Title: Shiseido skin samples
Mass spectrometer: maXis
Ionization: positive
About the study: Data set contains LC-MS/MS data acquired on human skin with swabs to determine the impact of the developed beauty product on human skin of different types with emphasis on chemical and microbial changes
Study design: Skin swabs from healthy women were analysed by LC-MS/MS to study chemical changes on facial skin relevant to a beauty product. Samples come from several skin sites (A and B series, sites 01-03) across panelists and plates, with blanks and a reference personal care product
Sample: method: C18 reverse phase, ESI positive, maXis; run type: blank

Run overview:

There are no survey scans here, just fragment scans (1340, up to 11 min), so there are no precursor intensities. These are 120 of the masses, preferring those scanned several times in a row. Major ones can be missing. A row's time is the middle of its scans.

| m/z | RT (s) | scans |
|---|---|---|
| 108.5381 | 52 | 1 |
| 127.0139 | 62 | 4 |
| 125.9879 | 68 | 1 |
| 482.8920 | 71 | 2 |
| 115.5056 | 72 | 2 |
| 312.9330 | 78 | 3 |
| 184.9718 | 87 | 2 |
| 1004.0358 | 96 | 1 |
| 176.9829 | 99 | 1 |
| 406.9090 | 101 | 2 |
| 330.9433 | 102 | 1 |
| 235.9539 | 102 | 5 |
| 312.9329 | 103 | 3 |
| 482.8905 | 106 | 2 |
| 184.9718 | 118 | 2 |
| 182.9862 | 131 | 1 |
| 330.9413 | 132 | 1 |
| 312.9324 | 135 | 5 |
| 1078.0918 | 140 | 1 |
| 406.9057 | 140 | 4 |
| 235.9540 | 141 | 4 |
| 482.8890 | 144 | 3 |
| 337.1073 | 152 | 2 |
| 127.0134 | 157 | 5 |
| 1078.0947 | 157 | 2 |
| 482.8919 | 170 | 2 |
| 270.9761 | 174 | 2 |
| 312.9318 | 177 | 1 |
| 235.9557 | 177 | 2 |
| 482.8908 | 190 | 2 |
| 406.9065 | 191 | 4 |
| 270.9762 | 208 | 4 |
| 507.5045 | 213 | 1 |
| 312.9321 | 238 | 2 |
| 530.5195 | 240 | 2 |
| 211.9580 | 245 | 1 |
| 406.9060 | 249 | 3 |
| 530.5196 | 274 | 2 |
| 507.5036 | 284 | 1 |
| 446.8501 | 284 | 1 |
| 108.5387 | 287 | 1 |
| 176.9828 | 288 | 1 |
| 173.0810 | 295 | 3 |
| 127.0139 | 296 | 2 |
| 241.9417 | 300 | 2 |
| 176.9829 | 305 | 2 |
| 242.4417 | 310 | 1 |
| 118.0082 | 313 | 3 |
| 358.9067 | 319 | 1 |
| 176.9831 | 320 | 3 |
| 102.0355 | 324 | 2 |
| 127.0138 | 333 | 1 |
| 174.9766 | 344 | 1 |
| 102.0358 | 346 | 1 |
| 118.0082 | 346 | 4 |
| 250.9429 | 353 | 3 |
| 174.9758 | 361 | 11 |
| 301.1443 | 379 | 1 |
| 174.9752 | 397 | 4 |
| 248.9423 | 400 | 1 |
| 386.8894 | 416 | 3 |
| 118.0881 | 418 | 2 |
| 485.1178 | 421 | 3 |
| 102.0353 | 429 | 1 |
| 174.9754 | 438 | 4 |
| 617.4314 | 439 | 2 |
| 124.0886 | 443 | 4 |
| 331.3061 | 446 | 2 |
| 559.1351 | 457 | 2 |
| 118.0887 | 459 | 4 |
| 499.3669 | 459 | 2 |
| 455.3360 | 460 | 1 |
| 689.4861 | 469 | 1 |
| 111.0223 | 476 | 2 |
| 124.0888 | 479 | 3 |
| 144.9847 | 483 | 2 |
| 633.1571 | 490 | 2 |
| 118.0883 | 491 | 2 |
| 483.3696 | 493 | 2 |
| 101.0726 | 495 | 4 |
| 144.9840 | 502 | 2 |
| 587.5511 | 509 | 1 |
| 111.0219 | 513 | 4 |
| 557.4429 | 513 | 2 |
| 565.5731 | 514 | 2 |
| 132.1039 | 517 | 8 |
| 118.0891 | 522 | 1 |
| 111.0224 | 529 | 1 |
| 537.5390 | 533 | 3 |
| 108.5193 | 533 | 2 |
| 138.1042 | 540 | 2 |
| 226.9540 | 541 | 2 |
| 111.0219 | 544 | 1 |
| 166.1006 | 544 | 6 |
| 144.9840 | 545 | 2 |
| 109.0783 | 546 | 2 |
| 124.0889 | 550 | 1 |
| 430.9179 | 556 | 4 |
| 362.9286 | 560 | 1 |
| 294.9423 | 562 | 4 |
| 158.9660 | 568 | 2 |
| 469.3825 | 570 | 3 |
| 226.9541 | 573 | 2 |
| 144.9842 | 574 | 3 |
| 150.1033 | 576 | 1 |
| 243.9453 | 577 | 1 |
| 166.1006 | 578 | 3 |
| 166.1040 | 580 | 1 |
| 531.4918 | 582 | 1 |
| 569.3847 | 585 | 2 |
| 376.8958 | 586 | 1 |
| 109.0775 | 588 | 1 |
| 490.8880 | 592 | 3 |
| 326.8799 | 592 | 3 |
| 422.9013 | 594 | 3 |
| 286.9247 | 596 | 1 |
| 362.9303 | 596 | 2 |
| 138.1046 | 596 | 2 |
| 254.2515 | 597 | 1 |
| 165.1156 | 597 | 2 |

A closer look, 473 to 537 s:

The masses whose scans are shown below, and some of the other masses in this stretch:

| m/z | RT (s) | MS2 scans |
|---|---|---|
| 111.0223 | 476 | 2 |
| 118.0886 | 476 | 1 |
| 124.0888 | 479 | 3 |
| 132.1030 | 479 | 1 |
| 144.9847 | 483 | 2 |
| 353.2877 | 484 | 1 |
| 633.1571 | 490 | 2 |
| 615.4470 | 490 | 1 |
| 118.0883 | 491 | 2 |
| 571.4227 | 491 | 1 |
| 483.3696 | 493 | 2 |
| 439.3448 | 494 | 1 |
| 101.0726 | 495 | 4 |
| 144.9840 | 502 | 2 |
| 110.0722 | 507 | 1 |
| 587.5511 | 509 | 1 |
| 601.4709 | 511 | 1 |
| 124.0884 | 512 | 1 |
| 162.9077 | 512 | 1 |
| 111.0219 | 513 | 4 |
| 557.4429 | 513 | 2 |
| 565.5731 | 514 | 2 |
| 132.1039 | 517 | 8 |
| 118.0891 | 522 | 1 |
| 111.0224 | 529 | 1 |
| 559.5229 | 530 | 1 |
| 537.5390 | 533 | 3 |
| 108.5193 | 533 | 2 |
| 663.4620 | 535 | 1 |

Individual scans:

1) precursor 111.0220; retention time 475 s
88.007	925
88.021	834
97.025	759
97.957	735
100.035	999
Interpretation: Ion formula probably C2H8O3P+. A better scan would help confirm this. Much of the strong signal is not assigned to this ion.

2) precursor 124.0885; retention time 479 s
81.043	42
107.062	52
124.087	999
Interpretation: C6H10N3+; most likely C6H9N3 as [M+H]+. No structure assigned. A better scan would help confirm this. Confidence 0.71.
Structure candidates for C6H9N3 [M+H]+, most likely first:
  33% 2-amino-4,6-dimethylpyrimidine, Cc1cc(C)nc(N)n1
  3% 2,5-dimethylpyrimidin-4-amine, Cc1ncc(C)c(N)n1
  64% other
Peaks:
  124.087 C6H10N3+ precursor
  107.062 C6H7N2+
  81.043 C4H5N2+

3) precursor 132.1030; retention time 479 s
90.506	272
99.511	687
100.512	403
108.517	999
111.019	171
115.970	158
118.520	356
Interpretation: The ion is C6H14NO2+. A better scan would help confirm this. Much of the strong signal is not assigned to this ion.

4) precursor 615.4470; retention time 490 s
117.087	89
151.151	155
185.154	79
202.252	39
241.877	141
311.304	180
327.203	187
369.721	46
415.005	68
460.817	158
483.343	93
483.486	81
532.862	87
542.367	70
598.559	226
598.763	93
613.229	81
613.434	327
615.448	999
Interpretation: The ion is C32H64NaO9+. This ion alone may not settle the call.

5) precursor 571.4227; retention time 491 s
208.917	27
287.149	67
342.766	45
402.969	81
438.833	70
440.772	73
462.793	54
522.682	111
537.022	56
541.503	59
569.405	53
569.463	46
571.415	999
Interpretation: Ion formula probably C30H60NaO8+. This ion alone may not settle the call.

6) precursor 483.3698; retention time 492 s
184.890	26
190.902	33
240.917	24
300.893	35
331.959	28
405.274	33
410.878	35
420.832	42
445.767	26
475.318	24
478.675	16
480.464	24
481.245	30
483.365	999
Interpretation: Ion formula probably C26H52NaO6+. This ion alone may not settle the call.

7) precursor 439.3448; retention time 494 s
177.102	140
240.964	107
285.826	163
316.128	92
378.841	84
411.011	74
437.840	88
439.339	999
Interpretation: The ion is C24H48NaO5+. This ion alone may not settle the call.

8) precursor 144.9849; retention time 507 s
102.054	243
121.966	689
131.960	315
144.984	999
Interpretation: The ion is C5H2N2NaS+. A better scan would help confirm this. Much of the strong signal is not assigned to this ion.

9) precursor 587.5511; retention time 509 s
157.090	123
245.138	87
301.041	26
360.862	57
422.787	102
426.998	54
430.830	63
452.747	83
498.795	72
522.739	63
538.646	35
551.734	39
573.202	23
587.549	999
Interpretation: The ion is C36H72N2NaO2+. This ion alone may not settle the call.

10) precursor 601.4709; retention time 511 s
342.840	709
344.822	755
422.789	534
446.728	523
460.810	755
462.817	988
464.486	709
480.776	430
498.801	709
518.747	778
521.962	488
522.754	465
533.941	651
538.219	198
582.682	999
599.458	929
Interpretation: Ion formula probably C32H66NaO8+. This ion alone may not settle the call.

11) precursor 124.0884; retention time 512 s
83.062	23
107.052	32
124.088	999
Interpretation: The ion is C6H10N3+.

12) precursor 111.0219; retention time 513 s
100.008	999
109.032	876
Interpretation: Ion formula probably C2H8O3P+. A better scan would help confirm this.

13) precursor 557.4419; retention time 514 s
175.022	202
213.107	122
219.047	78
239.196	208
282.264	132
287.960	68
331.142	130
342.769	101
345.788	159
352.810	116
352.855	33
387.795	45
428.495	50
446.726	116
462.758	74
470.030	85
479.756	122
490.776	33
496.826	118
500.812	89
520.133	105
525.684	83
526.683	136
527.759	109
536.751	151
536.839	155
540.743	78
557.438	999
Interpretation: Ion formula probably C30H62NaO7+. This ion alone may not settle the call. Much of the strong signal is not assigned to this ion.

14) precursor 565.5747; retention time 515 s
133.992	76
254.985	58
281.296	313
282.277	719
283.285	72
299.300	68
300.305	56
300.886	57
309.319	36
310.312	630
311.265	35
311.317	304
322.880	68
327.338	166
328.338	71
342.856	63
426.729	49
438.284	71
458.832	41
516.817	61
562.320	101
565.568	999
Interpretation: [M+H]+ of C36H72N2O2; probably N-[2-(hexadecanoylamino)ethyl]octadecanamide, CCCCCCCCCCCCCCCCCC(=O)NCCNC(=O)CCCCCCCCCCCCCCC or a near isomer. Confidence 0.71.
Peaks:
  565.568 C36H73N2O2+ precursor
  327.338 C20H43N2O+
  310.312 C20H40NO+
  309.319 C21H41O+
  282.277 C18H36NO+
  281.296 C18H37N2+

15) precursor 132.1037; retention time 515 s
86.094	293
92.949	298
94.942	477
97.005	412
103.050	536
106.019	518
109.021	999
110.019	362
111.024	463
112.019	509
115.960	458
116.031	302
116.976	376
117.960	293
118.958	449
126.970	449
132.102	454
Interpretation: Ion formula probably C6H14NO2+. A better scan would help confirm this. Much of the strong signal is not assigned to this ion.

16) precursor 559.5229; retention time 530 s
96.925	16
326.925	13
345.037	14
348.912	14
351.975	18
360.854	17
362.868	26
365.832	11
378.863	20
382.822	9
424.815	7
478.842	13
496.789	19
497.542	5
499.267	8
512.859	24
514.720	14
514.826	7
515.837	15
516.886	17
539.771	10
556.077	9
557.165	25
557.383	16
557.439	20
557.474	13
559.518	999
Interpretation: Ion formula probably C34H68N2NaO2+. This ion alone may not settle the call.

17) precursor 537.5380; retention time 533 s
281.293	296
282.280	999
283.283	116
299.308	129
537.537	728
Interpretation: Tentatively N-[2-(hexadecanoylamino)ethyl]hexadecanamide, CCCCCCCCCCCCCCCC(=O)NCCNC(=O)CCCCCCCCCCCCCCC or a related isomer (C34H68N2O2, [M+H]+). A better scan would help confirm this. Confidence 0.53.
Peaks:
  537.537 C34H69N2O2+ precursor
  299.308 C18H39N2O+
  282.280 C18H36NO+
  281.293 C18H37N2+

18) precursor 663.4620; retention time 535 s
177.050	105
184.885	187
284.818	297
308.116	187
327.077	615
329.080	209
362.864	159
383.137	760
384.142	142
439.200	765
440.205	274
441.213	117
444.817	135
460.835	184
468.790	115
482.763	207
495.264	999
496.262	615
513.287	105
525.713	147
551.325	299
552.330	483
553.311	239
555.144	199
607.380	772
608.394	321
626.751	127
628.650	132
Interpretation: Ion formula probably C42H64O4P+. A better scan would help confirm this.

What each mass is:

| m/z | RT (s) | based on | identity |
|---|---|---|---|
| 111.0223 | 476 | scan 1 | tentatively C2H8O3P+ (the spectrum may be mixed) |
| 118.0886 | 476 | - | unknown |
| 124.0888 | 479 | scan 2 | probably C6H9N3 [M+H]+ |
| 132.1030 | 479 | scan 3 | probably C6H14NO2+ (the spectrum may be mixed) |
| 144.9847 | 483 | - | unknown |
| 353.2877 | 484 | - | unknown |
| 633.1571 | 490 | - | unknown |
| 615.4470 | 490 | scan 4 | probably C32H64NaO9+ |
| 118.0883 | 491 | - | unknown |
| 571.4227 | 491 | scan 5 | tentatively C30H60NaO8+ |
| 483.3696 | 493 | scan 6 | tentatively C26H52NaO6+ |
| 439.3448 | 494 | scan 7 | probably C24H48NaO5+ |
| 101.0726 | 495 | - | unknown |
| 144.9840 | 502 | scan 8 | probably C5H2N2NaS+ (the spectrum may be mixed) |
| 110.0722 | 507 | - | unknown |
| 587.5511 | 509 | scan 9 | probably C36H72N2NaO2+ |
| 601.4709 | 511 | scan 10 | tentatively C32H66NaO8+ |
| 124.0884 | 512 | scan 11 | probably C6H10N3+ |
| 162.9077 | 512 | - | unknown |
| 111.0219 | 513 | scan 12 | tentatively C2H8O3P+ |
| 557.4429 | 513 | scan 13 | tentatively C30H62NaO7+ (the spectrum may be mixed) |
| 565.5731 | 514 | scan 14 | likely N-[2-(hexadecanoylamino)ethyl]octadecanamide or an isomer, C36H72N2O2 [M+H]+, usually a lab contaminant |
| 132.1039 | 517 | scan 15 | tentatively C6H14NO2+ (the spectrum may be mixed) |
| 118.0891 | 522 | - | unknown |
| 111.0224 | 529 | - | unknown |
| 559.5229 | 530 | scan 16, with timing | probably [M+Na]+ of the molecule that gives 537.5390 (tentatively N-[2-(hexadecanoylamino)ethyl]hexadecanamide or an isomer), usually a lab contaminant |
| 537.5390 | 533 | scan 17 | tentatively N-[2-(hexadecanoylamino)ethyl]hexadecanamide or an isomer, C34H68N2O2 [M+H]+, usually a lab contaminant |
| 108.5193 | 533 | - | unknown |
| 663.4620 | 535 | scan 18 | tentatively C42H64O4P+ |

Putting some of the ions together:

- At 533 s, 2 masses probably come from one molecule, tentatively N-[2-(hexadecanoylamino)ethyl]hexadecanamide or an isomer (C34H68N2O2), usually a lab contaminant: 537.5390 [M+H]+ and 559.5229 [M+Na]+.